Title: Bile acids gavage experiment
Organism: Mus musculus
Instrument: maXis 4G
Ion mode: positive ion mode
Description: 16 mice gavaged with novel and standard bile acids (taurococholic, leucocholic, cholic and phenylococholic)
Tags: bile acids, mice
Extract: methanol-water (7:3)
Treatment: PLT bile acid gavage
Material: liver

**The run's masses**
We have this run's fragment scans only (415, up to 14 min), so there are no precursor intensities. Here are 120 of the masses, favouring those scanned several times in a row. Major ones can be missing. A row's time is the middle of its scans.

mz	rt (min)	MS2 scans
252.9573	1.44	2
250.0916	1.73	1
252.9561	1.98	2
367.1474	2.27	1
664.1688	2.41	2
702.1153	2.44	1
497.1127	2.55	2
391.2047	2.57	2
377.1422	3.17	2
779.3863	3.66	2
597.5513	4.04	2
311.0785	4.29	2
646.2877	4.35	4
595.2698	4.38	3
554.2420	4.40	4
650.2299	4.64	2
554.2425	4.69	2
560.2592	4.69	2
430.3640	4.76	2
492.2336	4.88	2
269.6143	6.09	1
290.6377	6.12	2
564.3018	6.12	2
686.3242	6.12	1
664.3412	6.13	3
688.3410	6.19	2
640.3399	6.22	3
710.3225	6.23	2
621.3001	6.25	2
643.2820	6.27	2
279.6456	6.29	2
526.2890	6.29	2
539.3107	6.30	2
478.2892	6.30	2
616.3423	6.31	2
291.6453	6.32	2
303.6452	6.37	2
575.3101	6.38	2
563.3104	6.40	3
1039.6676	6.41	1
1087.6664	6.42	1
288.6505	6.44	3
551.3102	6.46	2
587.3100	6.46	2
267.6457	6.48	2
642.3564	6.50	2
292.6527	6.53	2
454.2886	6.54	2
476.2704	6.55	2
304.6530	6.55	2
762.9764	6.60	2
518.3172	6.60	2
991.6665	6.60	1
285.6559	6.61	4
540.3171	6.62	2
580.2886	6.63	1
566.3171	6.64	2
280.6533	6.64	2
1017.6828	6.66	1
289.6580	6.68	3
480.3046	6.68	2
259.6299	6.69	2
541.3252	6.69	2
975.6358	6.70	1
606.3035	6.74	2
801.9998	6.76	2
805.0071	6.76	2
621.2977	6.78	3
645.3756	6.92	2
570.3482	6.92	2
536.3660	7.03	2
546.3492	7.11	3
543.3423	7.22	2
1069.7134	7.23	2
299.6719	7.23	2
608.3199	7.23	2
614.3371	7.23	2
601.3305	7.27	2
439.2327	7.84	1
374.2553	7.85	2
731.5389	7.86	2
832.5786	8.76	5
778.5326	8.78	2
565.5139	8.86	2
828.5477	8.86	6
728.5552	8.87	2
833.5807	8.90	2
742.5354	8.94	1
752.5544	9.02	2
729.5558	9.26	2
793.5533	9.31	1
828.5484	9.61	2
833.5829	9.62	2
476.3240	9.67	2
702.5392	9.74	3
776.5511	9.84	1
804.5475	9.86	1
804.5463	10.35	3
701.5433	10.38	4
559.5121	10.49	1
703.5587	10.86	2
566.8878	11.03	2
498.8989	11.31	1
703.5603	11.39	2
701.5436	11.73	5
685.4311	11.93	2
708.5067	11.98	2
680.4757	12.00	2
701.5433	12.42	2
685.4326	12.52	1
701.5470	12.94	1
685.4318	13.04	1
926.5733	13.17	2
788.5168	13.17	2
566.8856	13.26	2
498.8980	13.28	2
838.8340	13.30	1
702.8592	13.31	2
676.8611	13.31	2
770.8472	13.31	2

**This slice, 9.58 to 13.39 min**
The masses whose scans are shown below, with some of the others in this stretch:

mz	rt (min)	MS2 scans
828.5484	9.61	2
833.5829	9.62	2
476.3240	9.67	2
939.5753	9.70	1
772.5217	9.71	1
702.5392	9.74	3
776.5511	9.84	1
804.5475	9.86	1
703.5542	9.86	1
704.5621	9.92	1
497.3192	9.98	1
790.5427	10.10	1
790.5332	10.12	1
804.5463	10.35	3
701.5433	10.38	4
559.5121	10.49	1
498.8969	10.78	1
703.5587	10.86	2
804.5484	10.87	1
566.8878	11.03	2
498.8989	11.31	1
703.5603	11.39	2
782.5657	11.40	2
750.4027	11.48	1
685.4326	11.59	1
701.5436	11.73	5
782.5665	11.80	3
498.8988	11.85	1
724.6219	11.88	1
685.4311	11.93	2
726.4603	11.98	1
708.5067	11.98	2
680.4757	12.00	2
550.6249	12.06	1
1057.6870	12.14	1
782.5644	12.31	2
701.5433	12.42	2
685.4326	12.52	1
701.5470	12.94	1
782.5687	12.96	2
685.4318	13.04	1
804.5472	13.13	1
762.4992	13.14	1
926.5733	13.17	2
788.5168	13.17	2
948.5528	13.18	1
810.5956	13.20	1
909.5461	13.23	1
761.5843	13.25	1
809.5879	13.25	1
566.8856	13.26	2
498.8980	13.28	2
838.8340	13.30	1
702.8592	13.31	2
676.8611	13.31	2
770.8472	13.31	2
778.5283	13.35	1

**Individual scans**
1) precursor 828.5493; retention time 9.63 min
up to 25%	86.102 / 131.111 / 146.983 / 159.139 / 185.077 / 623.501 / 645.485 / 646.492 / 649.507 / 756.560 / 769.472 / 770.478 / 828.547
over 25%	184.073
Best ion formula, uncertain: C46H80NNaO8P+. Likely class: Glycerophospholipids.

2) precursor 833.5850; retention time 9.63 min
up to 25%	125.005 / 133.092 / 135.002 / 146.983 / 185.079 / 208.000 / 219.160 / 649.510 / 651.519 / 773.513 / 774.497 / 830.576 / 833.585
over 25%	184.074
Probably PC 40:7, C48H82NO8P, as [M+H]+. The selected precursor is its M+1 isotope peak.

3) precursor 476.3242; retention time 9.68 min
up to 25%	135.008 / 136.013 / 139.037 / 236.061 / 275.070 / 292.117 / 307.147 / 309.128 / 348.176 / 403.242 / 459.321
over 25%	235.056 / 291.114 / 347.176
Tentatively bis(2,4-ditert-butylphenyl) hydrogen phosphite, CC(C)(C)c1ccc(OP(O)Oc2ccc(C(C)(C)C)cc2C(C)(C)C)c(C(C)(C)C)c1 (C28H43O3P, [M+NH4]+). Likely class: Benzene and substituted derivatives.
Structure candidates for C28H43O3P [M+NH4]+, most likely first: bis(2,4-ditert-butylphenyl) hydrogen phosphite, CC(C)(C)c1ccc(OP(O)Oc2ccc(C(C)(C)C)cc2C(C)(C)C)c(C(C)(C)C)c1 55% | not listed 45%

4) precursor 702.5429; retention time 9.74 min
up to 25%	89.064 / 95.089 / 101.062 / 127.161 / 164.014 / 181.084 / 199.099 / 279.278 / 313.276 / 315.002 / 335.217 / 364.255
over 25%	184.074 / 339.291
Ion formula C39H77NO7P+; adduct and structure open. Likely class: Glycerophospholipids. A better scan would help confirm this.

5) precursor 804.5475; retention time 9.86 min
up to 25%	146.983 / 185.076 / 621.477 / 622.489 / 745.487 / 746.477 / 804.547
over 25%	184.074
Fragment formulas: 746.477 C42H69NO8P+, 745.487 C43H70O8P+, 146.983 C4H4O4P+. [M+H]+ of PC 38:7, C46H78NO8P.

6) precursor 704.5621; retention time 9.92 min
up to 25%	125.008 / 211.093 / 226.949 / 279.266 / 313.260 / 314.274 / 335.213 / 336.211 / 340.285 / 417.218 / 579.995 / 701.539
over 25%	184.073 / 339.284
A weak lead: SM 33:2;O2, C38H75N2O6P, [M+NH4]+. A better scan would help confirm this.

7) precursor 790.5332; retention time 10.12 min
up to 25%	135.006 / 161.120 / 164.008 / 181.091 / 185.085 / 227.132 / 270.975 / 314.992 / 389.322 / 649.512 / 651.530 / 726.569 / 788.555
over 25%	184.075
Best ion formula, uncertain: C45H77NO8P+. Likely class: Glycerophospholipids.

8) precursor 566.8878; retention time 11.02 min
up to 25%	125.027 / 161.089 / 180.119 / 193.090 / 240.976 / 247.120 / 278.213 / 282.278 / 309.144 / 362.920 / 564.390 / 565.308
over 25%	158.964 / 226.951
Reads as salt cluster ion. A better scan would help confirm this.

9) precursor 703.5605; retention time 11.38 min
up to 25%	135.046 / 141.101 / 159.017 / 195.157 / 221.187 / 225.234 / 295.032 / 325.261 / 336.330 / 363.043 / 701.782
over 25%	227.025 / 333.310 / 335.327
Best ion formula, uncertain: C45H76NaO4+. A better scan would help confirm this.

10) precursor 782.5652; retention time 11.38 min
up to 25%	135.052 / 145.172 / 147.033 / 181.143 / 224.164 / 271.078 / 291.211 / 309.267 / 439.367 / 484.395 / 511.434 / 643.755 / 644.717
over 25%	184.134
Assigned product ions: 484.395 C28H55NO3P+, 271.078 C19H11O2+, 224.164 C13H22NO2+, 184.134 C10H18NO2+. A weak lead: PC 36:4, C44H80NO8P, [M+H]+.

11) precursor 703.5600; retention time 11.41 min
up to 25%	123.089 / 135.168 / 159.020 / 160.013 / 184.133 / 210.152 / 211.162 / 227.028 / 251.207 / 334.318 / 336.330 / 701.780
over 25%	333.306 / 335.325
Best ion formula, uncertain: C45H76NaO4+. A better scan would help confirm this. Much of the strong signal is not assigned to this ion.

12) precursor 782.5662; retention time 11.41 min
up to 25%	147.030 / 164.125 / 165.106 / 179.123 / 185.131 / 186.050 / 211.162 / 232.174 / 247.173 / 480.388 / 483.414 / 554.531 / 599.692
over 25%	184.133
Peaks explained: 554.531 C38H68NO+, 184.133 C10H18NO2+, 147.030 C5H7O5+. Probably PC 36:4, C44H80NO8P, as [M+H]+.

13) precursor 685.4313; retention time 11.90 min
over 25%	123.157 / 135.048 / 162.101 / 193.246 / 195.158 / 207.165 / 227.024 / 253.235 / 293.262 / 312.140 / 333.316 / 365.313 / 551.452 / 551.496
Ion formula C42H63NaO4P+; adduct and structure open. This ion alone may not settle the call.

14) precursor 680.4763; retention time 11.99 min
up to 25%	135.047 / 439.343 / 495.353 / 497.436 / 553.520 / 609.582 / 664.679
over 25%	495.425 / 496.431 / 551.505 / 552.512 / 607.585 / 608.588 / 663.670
Best ion formula, uncertain: C42H67NO4P+. A better scan would help confirm this.

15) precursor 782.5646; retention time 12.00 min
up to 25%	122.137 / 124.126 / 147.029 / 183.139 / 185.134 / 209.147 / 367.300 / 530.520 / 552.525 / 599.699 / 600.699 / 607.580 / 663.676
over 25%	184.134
Assigned ions: 607.580 C43H75O+, 184.134 C10H18NO2+, 147.029 C5H7O5+. Best ion formula, uncertain: C44H81NO8P+. Likely class: Glycerophospholipids.

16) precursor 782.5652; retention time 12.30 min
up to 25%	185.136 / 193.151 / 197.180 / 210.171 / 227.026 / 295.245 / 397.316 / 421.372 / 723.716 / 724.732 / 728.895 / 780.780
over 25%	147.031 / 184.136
Best ion formula, uncertain: C44H81NO8P+. A better scan would help confirm this.

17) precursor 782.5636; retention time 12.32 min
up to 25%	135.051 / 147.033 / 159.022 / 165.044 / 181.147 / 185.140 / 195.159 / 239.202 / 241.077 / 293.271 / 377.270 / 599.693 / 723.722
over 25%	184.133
Probably PC 36:4, C44H80NO8P, as [M+H]+. A better scan would help confirm this.

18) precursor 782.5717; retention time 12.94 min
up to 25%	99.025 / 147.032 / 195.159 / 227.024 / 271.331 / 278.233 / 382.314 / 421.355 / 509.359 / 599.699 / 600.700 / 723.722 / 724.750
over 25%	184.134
A weak lead: PC 36:4, C44H80NO8P, [M+H]+. A better scan would help confirm this.

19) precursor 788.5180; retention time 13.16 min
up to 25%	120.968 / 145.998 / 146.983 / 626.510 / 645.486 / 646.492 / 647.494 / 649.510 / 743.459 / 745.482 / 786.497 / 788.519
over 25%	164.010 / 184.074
Best ion formula, uncertain: C43H76NNaO8P+.

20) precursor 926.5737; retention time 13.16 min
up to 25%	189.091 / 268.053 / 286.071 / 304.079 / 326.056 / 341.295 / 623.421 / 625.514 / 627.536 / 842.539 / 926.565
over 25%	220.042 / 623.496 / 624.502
Ion C49H85NO13P+, likely [M+H]+ of C49H84NO13P; structure open. Likely class: Glycerophospholipids. A better scan would help confirm this.
Structure candidates for C49H84NO13P [M+H]+, most likely first: CCC=CCC=CCC=CCC=CCC=CCC=CCCC(=O)OC(COC(=O)CCCCCCCCCCCCCCC)COP(=O)(O)OCCNCC1(O)OCC(O)C(O)C1O 45% | not listed 55%

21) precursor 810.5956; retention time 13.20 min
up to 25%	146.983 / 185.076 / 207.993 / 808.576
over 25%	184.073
Ion C46H85NO8P+, likely [M+H]+ of C46H84NO8P; structure open. Likely class: Glycerophospholipids.

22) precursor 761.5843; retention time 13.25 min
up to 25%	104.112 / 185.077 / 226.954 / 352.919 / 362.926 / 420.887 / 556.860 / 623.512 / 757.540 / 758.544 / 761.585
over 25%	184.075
Ion C42H83NO8P+, likely [M+H]+ of C42H82NO8P; structure open. The selected precursor is its M+1 isotope peak.

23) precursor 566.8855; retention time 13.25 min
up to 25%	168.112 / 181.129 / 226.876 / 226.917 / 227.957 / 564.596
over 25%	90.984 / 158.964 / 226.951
Reads as salt cluster ion.

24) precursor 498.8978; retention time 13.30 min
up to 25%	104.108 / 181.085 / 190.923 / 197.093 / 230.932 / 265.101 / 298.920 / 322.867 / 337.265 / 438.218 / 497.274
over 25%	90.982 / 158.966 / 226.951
Reads as salt cluster ion.

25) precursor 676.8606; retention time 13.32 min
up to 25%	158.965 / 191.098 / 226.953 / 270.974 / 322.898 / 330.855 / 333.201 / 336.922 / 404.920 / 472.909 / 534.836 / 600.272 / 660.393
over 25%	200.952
Reads as inorganic or metal-containing ion.

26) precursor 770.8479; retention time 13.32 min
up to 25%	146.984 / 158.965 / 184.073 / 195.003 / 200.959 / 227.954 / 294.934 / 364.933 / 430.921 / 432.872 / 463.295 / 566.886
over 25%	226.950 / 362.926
Reads as salt cluster ion. A better scan would help confirm this.

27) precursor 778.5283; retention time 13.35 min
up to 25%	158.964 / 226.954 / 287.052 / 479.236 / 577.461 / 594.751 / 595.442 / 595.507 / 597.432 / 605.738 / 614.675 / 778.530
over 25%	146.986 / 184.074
Ion C44H77NO8P+, likely [M+H]+ of C44H76NO8P; structure open. A better scan would help confirm this.

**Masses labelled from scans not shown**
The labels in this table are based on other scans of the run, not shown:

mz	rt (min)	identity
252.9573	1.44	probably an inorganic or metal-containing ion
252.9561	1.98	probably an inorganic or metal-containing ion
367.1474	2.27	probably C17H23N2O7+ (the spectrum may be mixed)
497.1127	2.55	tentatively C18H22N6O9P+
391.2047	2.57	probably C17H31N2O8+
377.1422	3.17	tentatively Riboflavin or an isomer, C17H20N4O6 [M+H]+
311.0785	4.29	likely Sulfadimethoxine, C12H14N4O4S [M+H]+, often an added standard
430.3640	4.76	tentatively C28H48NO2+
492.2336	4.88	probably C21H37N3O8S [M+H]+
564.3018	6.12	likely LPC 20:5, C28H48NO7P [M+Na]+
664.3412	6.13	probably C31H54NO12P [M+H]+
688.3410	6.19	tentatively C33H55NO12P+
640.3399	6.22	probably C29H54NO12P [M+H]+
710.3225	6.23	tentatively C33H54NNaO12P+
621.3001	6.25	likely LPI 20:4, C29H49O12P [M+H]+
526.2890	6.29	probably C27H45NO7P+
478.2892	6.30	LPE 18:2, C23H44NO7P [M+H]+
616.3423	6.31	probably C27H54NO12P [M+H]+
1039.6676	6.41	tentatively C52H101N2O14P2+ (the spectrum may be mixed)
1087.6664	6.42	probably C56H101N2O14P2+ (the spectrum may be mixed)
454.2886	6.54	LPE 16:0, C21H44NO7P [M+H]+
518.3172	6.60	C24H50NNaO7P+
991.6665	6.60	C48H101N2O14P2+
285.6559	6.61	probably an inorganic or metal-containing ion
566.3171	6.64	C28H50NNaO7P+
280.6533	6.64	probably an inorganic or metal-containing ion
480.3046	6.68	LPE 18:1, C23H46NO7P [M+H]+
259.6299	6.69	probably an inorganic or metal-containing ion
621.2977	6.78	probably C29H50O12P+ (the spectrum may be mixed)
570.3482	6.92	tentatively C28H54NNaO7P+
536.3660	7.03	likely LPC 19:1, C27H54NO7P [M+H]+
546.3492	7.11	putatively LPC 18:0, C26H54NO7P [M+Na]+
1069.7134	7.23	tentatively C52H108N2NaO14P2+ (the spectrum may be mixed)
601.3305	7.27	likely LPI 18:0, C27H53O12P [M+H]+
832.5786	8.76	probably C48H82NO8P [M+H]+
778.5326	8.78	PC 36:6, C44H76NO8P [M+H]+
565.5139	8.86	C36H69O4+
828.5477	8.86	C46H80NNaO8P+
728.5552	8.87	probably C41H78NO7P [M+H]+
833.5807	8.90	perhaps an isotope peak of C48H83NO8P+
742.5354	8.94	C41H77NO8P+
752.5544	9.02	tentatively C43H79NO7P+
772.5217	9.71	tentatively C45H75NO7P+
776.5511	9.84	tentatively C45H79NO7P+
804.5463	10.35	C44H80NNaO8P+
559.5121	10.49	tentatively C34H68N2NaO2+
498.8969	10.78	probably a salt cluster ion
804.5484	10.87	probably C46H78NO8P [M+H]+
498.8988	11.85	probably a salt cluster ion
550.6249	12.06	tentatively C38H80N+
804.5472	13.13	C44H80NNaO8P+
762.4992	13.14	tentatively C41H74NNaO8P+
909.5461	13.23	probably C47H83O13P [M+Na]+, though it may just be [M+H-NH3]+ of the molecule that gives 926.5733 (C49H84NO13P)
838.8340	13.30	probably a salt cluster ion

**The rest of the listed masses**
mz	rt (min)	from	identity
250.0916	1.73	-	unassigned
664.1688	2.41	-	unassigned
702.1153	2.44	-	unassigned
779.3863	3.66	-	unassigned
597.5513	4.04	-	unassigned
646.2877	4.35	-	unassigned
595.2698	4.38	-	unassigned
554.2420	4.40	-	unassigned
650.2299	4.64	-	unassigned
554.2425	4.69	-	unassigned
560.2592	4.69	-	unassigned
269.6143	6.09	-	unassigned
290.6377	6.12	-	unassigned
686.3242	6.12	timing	probably [M+Na]+ of the molecule that gives 664.3412 (C31H54NO12P)
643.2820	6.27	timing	probably [M+Na]+ of the molecule that gives 621.3001 (likely LPI 20:4)
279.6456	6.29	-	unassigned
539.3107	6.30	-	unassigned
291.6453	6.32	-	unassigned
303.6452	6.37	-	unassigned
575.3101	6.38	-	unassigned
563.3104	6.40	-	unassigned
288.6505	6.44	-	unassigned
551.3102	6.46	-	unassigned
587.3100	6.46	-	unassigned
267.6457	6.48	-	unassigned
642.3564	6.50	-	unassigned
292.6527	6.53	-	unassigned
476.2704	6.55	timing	probably [M+Na]+ of the molecule that gives 454.2886 (LPE 16:0)
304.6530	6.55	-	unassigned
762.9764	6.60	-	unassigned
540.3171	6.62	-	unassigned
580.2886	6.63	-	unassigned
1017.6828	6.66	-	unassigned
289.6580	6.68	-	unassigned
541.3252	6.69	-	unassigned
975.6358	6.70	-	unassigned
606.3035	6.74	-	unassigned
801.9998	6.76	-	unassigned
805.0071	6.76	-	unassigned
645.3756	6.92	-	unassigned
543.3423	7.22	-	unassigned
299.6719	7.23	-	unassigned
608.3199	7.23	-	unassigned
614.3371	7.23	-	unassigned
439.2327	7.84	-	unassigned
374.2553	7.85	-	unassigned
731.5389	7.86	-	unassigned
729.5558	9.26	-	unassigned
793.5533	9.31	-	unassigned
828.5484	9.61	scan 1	tentatively C46H80NNaO8P+
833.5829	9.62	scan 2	perhaps an isotope peak of C48H83NO8P+
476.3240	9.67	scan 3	tentatively bis(2,4-ditert-butylphenyl) hydrogen phosphite, C28H43O3P [M+NH4]+, usually a lab contaminant
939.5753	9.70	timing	probably [2M+Na]+ of the molecule that gives 476.3240 (C28H43O3P), usually a lab contaminant
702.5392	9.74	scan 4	probably C39H77NO7P+
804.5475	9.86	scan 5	PC 38:7, C46H78NO8P [M+H]+
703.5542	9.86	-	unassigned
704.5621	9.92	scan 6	tentatively SM 33:2;O2, C38H75N2O6P [M+NH4]+
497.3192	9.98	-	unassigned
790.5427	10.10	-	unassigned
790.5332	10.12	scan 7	tentatively C45H77NO8P+
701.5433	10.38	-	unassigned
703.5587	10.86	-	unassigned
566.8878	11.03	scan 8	probably a salt cluster ion
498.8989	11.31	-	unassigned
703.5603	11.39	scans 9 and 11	tentatively C45H76NaO4+
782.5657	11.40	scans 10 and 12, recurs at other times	likely PC 36:4, C44H80NO8P [M+H]+ (perhaps background, or a peak's tail)
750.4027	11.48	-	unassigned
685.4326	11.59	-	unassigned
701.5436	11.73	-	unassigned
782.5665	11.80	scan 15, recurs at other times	tentatively C44H81NO8P+ (perhaps background, or a peak's tail)
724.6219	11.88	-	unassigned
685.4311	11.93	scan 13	probably C42H63NaO4P+
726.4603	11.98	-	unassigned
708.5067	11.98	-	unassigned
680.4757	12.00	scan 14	tentatively C42H67NO4P+
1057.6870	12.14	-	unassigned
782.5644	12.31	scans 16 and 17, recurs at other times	likely PC 36:4, C44H80NO8P [M+H]+ (perhaps background, or a peak's tail)
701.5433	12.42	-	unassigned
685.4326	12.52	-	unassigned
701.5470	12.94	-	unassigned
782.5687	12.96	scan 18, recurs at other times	tentatively PC 36:4, C44H80NO8P [M+H]+ (perhaps background, or a peak's tail)
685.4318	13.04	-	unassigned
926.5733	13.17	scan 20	probably C49H84NO13P [M+H]+
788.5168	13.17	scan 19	tentatively C43H76NNaO8P+
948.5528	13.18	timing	probably [M+Na]+ of the molecule that gives 926.5733 (C49H84NO13P)
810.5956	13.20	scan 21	probably C46H84NO8P [M+H]+
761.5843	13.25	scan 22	perhaps an isotope peak of C42H83NO8P+
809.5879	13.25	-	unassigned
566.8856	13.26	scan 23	probably a salt cluster ion
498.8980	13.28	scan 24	probably a salt cluster ion
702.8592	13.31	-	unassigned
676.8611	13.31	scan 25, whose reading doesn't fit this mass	unassigned
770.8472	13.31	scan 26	probably a salt cluster ion
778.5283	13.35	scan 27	probably C44H76NO8P [M+H]+

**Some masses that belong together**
- At 6.13 min, 2 masses probably come from one molecule, C31H54NO12P: 664.3412 [M+H]+ and 686.3242 [M+Na]+.
- At 6.25 min, 2 masses probably come from one molecule, likely LPI 20:4 (C29H49O12P): 621.3001 [M+H]+ and 643.2820 [M+Na]+.
- At 6.54 min, 2 masses probably come from one molecule, LPE 16:0 (C21H44NO7P): 454.2886 [M+H]+ and 476.2704 [M+Na]+.
- At 9.67 min, 2 masses probably come from one molecule, tentatively bis(2,4-ditert-butylphenyl) hydrogen phosphite (C28H43O3P), usually a lab contaminant: 476.3240 [M+NH4]+ and 939.5753 [2M+Na]+.
- At 13.17 min, 2 masses probably come from one molecule, C49H84NO13P: 926.5733 [M+H]+ and 948.5528 [M+Na]+.